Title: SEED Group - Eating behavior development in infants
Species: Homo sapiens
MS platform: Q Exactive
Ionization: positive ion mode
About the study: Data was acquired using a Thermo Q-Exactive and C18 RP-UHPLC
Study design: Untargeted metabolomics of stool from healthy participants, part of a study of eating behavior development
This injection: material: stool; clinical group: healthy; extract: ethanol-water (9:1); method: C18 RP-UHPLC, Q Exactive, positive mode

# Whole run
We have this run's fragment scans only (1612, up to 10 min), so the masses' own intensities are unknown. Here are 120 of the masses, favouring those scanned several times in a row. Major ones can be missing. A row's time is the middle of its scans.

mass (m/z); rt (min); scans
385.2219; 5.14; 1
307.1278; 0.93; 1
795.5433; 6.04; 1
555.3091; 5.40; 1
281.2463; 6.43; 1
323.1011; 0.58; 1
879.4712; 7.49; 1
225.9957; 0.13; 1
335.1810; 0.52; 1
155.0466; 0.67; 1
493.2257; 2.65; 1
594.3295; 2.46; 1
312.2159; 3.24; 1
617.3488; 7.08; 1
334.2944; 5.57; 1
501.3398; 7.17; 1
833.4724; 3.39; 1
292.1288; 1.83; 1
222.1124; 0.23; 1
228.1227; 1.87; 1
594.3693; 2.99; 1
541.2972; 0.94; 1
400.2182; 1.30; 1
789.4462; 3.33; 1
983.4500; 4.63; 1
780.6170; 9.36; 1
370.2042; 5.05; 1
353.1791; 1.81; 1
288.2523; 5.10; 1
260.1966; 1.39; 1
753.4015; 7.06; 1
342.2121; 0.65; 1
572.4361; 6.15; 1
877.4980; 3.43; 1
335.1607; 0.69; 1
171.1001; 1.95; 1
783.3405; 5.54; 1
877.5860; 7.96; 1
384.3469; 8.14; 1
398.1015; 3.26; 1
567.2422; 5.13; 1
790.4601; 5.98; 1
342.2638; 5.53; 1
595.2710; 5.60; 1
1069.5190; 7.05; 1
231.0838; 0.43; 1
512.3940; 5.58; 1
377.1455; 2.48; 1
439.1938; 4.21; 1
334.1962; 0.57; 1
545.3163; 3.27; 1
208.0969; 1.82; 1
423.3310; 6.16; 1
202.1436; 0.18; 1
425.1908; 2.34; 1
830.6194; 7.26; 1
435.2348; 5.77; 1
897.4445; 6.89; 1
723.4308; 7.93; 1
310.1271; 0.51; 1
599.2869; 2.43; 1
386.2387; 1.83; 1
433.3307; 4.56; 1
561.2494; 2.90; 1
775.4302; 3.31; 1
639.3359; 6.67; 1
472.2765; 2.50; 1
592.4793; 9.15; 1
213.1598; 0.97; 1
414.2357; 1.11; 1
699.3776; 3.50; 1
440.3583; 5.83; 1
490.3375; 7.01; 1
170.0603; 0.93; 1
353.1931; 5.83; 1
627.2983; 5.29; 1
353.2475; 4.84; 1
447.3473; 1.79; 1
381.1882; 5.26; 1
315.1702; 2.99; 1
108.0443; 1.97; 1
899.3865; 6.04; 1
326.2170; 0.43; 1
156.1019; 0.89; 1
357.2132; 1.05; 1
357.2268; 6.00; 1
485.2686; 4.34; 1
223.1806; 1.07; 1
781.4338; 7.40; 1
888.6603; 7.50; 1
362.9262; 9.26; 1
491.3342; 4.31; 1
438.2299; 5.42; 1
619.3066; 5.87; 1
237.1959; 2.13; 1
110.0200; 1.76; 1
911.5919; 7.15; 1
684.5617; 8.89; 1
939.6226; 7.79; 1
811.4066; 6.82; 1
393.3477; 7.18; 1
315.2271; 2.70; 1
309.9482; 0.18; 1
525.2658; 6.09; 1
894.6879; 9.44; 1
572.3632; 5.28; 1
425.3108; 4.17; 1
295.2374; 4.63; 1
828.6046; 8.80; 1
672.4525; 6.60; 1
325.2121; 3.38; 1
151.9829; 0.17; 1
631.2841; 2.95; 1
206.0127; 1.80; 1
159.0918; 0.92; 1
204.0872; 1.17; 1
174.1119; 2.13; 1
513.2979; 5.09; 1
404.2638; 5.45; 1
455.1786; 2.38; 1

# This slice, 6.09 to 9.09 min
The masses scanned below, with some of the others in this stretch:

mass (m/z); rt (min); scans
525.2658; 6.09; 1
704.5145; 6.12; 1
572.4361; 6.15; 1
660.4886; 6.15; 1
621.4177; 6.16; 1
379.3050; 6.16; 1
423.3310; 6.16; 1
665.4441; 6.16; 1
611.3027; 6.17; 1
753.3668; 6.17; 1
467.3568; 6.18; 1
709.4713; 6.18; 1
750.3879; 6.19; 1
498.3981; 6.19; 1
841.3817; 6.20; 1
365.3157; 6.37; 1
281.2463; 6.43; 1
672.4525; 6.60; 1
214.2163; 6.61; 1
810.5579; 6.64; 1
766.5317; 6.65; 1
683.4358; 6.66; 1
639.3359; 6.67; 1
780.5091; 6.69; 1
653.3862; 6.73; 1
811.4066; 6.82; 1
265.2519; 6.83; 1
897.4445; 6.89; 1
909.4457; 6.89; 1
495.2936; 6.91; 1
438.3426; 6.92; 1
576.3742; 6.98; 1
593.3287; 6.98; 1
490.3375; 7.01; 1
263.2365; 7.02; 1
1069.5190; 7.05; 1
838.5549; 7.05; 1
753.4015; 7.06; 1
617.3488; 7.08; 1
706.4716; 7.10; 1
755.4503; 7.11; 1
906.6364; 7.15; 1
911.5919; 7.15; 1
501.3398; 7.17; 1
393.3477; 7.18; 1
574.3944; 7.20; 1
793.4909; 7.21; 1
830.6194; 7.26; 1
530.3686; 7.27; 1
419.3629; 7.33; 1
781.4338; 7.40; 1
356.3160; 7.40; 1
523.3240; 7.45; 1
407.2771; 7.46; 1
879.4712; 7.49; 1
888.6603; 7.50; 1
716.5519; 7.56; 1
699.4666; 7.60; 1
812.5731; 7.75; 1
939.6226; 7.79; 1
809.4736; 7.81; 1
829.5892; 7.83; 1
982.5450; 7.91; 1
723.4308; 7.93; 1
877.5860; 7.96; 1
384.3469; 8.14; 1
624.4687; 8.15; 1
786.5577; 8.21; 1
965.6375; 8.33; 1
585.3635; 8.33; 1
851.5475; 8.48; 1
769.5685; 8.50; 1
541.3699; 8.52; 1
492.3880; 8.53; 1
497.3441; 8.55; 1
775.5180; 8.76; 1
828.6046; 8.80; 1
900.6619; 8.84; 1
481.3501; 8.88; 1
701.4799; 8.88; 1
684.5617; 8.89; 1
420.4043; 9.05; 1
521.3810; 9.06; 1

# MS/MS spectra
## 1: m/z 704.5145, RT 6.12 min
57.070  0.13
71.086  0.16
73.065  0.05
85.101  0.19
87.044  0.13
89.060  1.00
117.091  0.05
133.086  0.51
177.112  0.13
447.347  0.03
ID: Assigned ions: 177.112 C8H17O4+, 89.060 C4H9O2+, 87.044 C4H7O2+, 85.101 C6H13+, 71.086 C5H11+, 57.070 C4H9+. [M+NH4]+ of C34H70O13; a weak lead is CCCCCCCCCCOCCOCCOCCOCCOCCOCCOCCOCCOCCOCCOCCOCCO or something close to it. Estimated probability 0.58. Likely class: Organooxygen compounds.

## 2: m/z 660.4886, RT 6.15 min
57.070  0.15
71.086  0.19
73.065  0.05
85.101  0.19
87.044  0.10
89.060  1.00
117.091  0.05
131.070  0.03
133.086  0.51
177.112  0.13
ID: Fragments: 89.060 C4H9O2+, 85.101 C6H13+. [M+NH4]+ of C32H66O12; a weak lead is CCCCCCCCCCOCCOCCOCCOCCOCCOCCOCCOCCOCCOCCOCCO or something close to it. Estimated probability 0.61. Likely class: Organooxygen compounds.

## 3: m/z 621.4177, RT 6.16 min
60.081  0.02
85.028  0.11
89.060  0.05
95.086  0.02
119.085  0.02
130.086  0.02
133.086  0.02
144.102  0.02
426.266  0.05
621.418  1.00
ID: [M+Na]+ of C30H62O11; a weak lead is CCCCCCCCCCOCCOCCOCCOCCOCCOCCOCCOCCOCCOCCO or something close to it. This scan alone may not settle the call. Estimated probability 0.62.

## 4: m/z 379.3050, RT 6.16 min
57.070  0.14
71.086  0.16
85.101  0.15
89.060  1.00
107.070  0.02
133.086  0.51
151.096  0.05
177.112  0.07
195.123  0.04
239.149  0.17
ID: Peaks explained: 239.149 C10H23O6+, 89.060 C4H9O2+, 85.101 C6H13+, 71.086 C5H11+. [M+H]+ of C20H42O6; a weak lead is 2-[2-[2-[2-(2-decoxyethoxy)ethoxy]ethoxy]ethoxy]ethanol, CCCCCCCCCCOCCOCCOCCOCCOCCO or something close to it. Estimated probability 0.63. Likely class: Organooxygen compounds.

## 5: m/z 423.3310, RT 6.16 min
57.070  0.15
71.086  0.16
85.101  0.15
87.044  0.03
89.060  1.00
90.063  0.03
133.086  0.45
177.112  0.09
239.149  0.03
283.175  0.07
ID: [M+H]+ of C22H46O7; a weak lead is CCCCCCCCCCOCCOCCOCCOCCOCCOCCO or something close to it. Estimated probability 0.60. Likely class: Organooxygen compounds.

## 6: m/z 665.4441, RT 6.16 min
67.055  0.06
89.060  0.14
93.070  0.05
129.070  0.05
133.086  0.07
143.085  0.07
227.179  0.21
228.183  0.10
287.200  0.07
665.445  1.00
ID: Elutes with scan 2, and together they fit one molecule, C32H66O12, as [M+NH4]+ there and [M+Na]+ here. [M+Na]+ of C32H66O12; a weak lead is CCCCCCCCCCOCCOCCOCCOCCOCCOCCOCCOCCOCCOCCOCCO or something close to it. Estimated probability 0.55. Likely class: Organooxygen compounds. Another ion of the same compound would help confirm this.

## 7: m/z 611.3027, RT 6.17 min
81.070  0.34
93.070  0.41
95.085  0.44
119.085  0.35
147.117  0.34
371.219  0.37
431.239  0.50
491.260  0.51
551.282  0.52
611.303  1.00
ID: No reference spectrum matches. Tentative formulas, best first: C29H48NaO12+ 0.23. Losses from the precursor: C2H4O2 to 551.282, C6H12O6 to 431.239. Low-mass fragments fit 147.117 C11H15+, 119.085 C9H11+, 95.085 C7H11+, 93.070 C7H9+, 81.070 C6H9+.

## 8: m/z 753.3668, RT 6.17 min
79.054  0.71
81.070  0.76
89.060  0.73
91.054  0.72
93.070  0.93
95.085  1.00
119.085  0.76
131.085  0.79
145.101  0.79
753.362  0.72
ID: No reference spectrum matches. Tentative formulas, best first: C38H57O15+ 0.62. The first would be C38H56O15 as [M+H]+. Assuming C38H57O15+: peaks explained: 145.101 C11H13+, 131.085 C10H11+, 119.085 C9H11+, 95.085 C7H11+, 93.070 C7H9+, 81.070 C6H9+.

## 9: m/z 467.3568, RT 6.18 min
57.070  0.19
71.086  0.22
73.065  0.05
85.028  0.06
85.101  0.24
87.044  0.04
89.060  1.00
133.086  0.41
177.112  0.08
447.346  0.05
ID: Assigned ions: 89.060 C4H9O2+, 85.101 C6H13+, 71.086 C5H11+, 57.070 C4H9+. [M+H]+ of C24H50O8; a weak lead is CCCCCCCCCCOCCOCCOCCOCCOCCOCCOCCO or something close to it. Estimated probability 0.55. Likely class: Organooxygen compounds.

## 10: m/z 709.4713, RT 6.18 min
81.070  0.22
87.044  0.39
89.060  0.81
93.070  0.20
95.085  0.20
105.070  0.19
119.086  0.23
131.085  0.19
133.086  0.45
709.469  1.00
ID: Elutes with scan 1, and the two masses fit one molecule, C34H70O13, as [M+NH4]+ there and [M+Na]+ here. So this ion is probably C34H70NaO13+.

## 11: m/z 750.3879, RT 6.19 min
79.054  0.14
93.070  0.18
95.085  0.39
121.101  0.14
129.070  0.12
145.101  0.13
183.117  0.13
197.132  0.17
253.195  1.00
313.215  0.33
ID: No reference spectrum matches. Tentative formulas, best first: C35H60NO16+ 0.33. Low-mass fragments fit 145.101 C11H13+, 121.101 C9H13+, 95.085 C7H11+, 93.070 C7H9+, 79.054 C6H7+.

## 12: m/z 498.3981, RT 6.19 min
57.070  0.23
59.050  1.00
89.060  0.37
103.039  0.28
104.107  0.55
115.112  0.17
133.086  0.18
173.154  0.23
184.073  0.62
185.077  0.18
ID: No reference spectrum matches. Formula: undetermined. Low-mass fragments fit 104.107 C5H14NO+, 103.039 C4H7O3+, 89.060 C4H9O2+, 59.050 C3H7O+, 57.070 C4H9+. Commonly read as 104.107 (choline), 89.060 (polyethylene glycol unit), though other structures fit.

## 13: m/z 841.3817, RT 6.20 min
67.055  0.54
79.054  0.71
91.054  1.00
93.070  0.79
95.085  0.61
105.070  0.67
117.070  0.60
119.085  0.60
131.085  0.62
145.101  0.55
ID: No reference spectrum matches. Formula: undetermined. Low-mass fragments fit 131.085 C10H11+, 105.070 C8H9+, 93.070 C7H9+, 91.054 C7H7+, 79.054 C6H7+. Commonly read as 91.054 (benzyl or tropylium), though other structures fit.

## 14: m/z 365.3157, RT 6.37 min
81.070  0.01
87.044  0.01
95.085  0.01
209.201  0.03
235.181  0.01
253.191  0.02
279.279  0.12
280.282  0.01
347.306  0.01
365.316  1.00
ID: Assigned ions: 279.279 C18H35N2+, 253.191 C14H25N2O2+, 209.201 C13H25N2+. Composition C22H41N2O2+; not identified further. Estimated probability 0.99.

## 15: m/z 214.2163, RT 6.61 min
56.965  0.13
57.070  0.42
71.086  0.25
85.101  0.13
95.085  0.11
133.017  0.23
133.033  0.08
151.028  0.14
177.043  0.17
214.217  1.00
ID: Assigned ions: 85.101 C6H13+, 71.086 C5H11+, 57.070 C4H9+. Composition C13H28NO+; not identified further. Estimated probability 1.00.

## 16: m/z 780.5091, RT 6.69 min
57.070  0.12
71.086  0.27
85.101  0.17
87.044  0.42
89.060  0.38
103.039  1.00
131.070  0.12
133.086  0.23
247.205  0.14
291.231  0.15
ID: Peaks explained: 291.231 C19H31O2+, 103.039 C4H7O3+, 89.060 C4H9O2+, 87.044 C4H7O2+, 85.101 C6H13+, 71.086 C5H11+. C39H74NO14+; most likely C39H70O14 as [M+NH4]+. No structure assigned. Estimated probability 0.98. Likely class: Phenol ethers.
Chance of each structure for C39H70O14 [M+NH4]+:
  0.43 CCCCCCCCCc1ccc(OCCOCCOCCOCCOCCOCCOCCOCCOCCOCCOCCOCC(=O)O)cc1
  0.06 CCC(C)CCC(CC)c1ccc(OCCOCCOCCOCCOCCOCCOCCOCCOCCOCCOCCOCC(=O)O)cc1
  0.51 something else

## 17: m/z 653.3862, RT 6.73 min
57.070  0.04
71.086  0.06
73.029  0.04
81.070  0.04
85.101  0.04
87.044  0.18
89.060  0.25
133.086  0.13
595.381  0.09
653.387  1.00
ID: Assigned ions: 89.060 C4H9O2+, 87.044 C4H7O2+. C33H58NaO11+; most likely C33H58O11 as [M+Na]+. No structure assigned. Estimated probability 0.97. Likely class: Benzene and substituted derivatives.

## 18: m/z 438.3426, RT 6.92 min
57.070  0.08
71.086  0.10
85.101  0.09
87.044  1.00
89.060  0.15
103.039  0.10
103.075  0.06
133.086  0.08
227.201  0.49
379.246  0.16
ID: Peaks explained: 227.201 C14H27O2+, 103.039 C4H7O3+, 89.060 C4H9O2+, 87.044 C4H7O2+, 85.101 C6H13+, 71.086 C5H11+. C22H48NO7+; most likely C22H44O7 as [M+NH4]+. No structure assigned. Estimated probability 0.92.

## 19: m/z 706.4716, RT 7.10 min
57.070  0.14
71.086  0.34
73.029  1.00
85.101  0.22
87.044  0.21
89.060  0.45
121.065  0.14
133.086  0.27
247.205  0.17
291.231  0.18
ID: Assigned ions: 89.060 C4H9O2+, 73.029 C3H5O2+, 71.086 C5H11+. C36H68NO12+; most likely C36H64O12 as [M+NH4]+. No structure assigned. Estimated probability 0.91.
Chance of each structure for C36H64O12 [M+NH4]+:
  0.15 CCCCCCCCCc1ccc(OCCOCCOCCOCCOCCOCCOCCOCCOCCOCCOC=O)cc1 (in silico)
  0.08 CCCCCCCCCc1ccc(OCCOCCOCCOCCOCCOCCOCCOCCOCCOCC(=O)OC)cc1
  0.07 CCCCCCCCCc1ccc(OCCOCCOCCOCCOCCOCCOCCOCCOCCOCCC(=O)O)cc1
  0.70 something else

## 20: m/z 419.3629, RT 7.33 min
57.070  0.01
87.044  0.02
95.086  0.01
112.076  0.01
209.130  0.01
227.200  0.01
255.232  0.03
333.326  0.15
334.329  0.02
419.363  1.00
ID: Fragments: 333.326 C22H41N2+, 255.232 C16H31O2+. Composition C26H47N2O2+; not identified further. Estimated probability 0.97.

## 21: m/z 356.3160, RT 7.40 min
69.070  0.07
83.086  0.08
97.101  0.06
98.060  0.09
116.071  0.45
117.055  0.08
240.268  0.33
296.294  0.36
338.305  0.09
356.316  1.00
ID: Fragments: 338.305 C21H40NO2+, 296.294 C19H38NO+, 240.268 C16H34N+, 116.071 C5H10NO2+. Best ion formula, uncertain: C21H42NO3+. Estimated probability 0.81.

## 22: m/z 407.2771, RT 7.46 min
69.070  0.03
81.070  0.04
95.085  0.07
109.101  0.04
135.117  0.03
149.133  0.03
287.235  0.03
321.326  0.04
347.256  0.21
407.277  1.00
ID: Fragment formulas: 347.256 C20H36NaO3+, 109.101 C8H13+, 95.085 C7H11+. C22H40NaO5+; most likely C22H40O5 as [M+Na]+. No structure assigned. Estimated probability 0.92.

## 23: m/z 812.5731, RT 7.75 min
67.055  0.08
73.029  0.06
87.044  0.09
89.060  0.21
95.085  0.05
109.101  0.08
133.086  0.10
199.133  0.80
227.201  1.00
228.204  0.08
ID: Assigned product ions: 227.201 C14H27O2+, 199.133 C11H19O3+. C41H82NO14+; most likely C41H78O14 as [M+NH4]+. No structure assigned. Estimated probability 0.93.

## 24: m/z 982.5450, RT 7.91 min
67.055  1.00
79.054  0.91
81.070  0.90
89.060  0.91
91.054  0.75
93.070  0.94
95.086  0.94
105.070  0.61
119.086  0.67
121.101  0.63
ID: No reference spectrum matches. Formula: undetermined. Low-mass fragments fit 95.086 C7H11+, 93.070 C7H9+, 89.060 C4H9O2+, 79.054 C6H7+, 67.055 C5H7+. Commonly read as 89.060 (polyethylene glycol unit), though other structures fit.

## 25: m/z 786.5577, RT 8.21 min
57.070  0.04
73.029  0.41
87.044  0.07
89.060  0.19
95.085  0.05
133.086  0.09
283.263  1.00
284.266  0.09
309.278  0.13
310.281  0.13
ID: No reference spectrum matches. Formula: undetermined. Low-mass fragments fit 89.060 C4H9O2+, 87.044 C4H7O2+, 73.029 C3H5O2+. Commonly read as 89.060 (polyethylene glycol unit), though other structures fit.

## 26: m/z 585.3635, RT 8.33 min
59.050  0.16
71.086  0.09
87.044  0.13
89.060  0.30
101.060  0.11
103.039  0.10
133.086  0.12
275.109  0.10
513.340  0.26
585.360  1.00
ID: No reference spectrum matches. Tentative formulas, best first: C31H53O10+ 0.75. Assuming C31H53O10+: peaks explained: 513.340 C28H49O8+, 103.039 C4H7O3+, 101.060 C5H9O2+, 89.060 C4H9O2+, 87.044 C4H7O2+, 59.050 C3H7O+.

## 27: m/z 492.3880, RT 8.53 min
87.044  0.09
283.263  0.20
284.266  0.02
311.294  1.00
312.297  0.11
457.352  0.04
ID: [M+NH4]+ of C26H50O7; a weak lead is 2-[2-[2-(2-octadecanoyloxyethoxy)ethoxy]ethoxy]acetic acid, CCCCCCCCCCCCCCCCCC(=O)OCCOCCOCCOCC(=O)O or something close to it. This scan alone may not settle the call. Estimated probability 0.51.

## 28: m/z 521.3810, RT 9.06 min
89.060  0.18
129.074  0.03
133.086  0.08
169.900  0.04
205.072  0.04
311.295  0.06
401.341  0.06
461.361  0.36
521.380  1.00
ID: Peaks explained: 401.341 C27H45O2+, 311.295 C20H39O2+. C29H54NaO6+; most likely C29H54O6 as [M+Na]+. No structure assigned. Estimated probability 0.97.

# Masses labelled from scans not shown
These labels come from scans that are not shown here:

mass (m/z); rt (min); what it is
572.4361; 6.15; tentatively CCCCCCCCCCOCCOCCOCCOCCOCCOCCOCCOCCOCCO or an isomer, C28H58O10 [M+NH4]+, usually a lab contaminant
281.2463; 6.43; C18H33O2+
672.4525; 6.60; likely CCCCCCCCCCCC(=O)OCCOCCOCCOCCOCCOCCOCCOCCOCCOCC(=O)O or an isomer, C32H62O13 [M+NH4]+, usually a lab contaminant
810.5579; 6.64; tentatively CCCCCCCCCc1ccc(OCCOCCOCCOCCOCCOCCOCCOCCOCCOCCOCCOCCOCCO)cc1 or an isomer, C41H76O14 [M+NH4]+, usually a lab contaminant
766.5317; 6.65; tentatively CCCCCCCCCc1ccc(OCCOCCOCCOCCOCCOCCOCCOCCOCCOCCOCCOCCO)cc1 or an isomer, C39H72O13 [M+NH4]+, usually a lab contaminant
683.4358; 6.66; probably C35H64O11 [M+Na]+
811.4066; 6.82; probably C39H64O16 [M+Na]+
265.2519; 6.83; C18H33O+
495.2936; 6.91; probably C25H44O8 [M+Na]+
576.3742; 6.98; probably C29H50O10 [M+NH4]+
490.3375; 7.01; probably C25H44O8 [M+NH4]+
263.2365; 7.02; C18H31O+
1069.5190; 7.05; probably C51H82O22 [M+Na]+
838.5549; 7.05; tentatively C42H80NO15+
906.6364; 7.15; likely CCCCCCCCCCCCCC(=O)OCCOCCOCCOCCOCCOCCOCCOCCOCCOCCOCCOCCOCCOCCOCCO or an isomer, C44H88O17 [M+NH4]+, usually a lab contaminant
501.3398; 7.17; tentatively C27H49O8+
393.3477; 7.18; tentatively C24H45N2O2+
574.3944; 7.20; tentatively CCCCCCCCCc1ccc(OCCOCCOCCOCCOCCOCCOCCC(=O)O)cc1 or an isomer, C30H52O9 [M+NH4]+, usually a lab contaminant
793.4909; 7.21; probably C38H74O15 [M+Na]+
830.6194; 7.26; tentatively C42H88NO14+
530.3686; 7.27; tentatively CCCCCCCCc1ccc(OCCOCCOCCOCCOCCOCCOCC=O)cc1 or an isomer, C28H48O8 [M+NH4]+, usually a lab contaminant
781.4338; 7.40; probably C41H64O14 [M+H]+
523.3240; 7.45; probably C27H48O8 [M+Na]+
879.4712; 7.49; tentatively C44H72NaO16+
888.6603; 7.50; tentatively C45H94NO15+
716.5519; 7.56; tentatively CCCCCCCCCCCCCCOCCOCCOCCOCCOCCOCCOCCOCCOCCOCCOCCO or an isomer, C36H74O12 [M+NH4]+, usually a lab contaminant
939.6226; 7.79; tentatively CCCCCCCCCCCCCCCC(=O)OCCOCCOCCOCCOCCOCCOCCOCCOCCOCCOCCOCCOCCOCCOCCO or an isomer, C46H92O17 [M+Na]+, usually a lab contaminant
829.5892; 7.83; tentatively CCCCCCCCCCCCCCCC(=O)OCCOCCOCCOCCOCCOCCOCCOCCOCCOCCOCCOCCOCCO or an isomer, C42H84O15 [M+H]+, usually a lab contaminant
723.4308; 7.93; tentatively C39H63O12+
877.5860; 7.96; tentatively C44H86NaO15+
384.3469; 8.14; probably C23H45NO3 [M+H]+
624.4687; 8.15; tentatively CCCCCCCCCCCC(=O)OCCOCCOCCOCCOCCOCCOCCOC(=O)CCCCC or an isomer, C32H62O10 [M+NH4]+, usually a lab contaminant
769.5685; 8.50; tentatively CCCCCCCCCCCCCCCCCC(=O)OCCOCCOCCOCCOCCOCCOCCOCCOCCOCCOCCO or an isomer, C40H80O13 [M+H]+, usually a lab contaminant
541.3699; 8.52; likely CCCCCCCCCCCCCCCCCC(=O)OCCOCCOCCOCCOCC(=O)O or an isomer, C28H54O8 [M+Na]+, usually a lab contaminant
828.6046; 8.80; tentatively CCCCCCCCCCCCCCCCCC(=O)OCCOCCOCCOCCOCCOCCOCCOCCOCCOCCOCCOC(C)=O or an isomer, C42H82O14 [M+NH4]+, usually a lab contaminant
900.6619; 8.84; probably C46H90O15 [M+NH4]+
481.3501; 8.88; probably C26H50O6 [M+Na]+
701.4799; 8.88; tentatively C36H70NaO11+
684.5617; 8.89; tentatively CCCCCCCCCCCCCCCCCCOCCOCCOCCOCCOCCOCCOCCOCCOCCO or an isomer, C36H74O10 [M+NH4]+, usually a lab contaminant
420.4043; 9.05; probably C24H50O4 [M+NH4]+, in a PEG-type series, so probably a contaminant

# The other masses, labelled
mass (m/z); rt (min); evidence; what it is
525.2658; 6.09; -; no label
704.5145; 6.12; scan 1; tentatively CCCCCCCCCCOCCOCCOCCOCCOCCOCCOCCOCCOCCOCCOCCOCCO or an isomer, C34H70O13 [M+NH4]+, usually a lab contaminant
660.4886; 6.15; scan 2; tentatively CCCCCCCCCCOCCOCCOCCOCCOCCOCCOCCOCCOCCOCCOCCO or an isomer, C32H66O12 [M+NH4]+, usually a lab contaminant
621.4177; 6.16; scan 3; tentatively CCCCCCCCCCOCCOCCOCCOCCOCCOCCOCCOCCOCCOCCO or an isomer, C30H62O11 [M+Na]+, usually a lab contaminant
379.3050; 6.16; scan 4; tentatively 2-[2-[2-[2-(2-decoxyethoxy)ethoxy]ethoxy]ethoxy]ethanol or an isomer, C20H42O6 [M+H]+, usually a lab contaminant
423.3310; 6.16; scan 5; tentatively CCCCCCCCCCOCCOCCOCCOCCOCCOCCO or an isomer, C22H46O7 [M+H]+, usually a lab contaminant
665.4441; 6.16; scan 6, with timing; probably [M+Na]+ of the molecule that gives 660.4886 (tentatively CCCCCCCCCCOCCOCCOCCOCCOCCOCCOCCOCCOCCOCCOCCO or an isomer), usually a lab contaminant
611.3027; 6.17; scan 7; no label
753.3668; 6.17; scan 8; no label
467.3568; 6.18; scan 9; tentatively CCCCCCCCCCOCCOCCOCCOCCOCCOCCOCCO or an isomer, C24H50O8 [M+H]+, usually a lab contaminant
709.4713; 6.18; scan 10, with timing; probably [M+Na]+ of the molecule that gives 704.5145 (C34H70O13), usually a lab contaminant
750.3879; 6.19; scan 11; no label
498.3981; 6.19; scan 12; no label
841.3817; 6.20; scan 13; no label
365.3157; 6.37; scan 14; C22H41N2O2+
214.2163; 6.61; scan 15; C13H28NO+
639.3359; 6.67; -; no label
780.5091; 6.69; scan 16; probably C39H70O14 [M+NH4]+
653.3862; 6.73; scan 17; probably C33H58O11 [M+Na]+
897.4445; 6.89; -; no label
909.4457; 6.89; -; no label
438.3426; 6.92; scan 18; probably C22H44O7 [M+NH4]+
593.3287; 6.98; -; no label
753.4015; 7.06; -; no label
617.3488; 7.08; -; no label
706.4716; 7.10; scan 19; probably C36H64O12 [M+NH4]+, in a PEG-type series, so probably a contaminant
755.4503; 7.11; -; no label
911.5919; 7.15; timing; probably [M+Na]+ of the molecule that gives 906.6364 (C44H88O17), usually a lab contaminant
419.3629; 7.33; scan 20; C26H47N2O2+
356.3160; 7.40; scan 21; tentatively C21H42NO3+
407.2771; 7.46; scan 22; probably C22H40O5 [M+Na]+
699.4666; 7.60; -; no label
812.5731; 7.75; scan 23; probably C41H78O14 [M+NH4]+
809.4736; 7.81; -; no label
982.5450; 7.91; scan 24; no label
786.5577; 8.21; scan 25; no label
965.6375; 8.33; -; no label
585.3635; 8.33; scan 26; no label
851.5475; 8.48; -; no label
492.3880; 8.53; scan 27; tentatively 2-[2-[2-(2-octadecanoyloxyethoxy)ethoxy]ethoxy]acetic acid or an isomer, C26H50O7 [M+NH4]+, usually a lab contaminant
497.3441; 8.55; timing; probably [M+Na]+ of the molecule that gives 492.3880 (C26H50O7), usually a lab contaminant
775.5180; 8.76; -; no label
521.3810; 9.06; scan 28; probably C29H54O6 [M+Na]+

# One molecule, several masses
- At 6.12 min, 2 masses probably come from one molecule, tentatively CCCCCCCCCCOCCOCCOCCOCCOCCOCCOCCOCCOCCOCCOCCOCCO or an isomer (C34H70O13), usually a lab contaminant: 704.5145 [M+NH4]+ and 709.4713 [M+Na]+.
- At 6.15 min, 2 masses probably come from one molecule, tentatively CCCCCCCCCCOCCOCCOCCOCCOCCOCCOCCOCCOCCOCCOCCO or an isomer (C32H66O12), usually a lab contaminant: 660.4886 [M+NH4]+ and 665.4441 [M+Na]+.
- At 7.15 min, 2 masses probably come from one molecule, likely CCCCCCCCCCCCCC(=O)OCCOCCOCCOCCOCCOCCOCCOCCOCCOCCOCCOCCOCCOCCOCCO or an isomer (C44H88O17), usually a lab contaminant: 906.6364 [M+NH4]+ and 911.5919 [M+Na]+.
- At 8.53 min, 2 masses probably come from one molecule, tentatively 2-[2-[2-(2-octadecanoyloxyethoxy)ethoxy]ethoxy]acetic acid or an isomer (C26H50O7), usually a lab contaminant: 492.3880 [M+NH4]+ and 497.3441 [M+Na]+.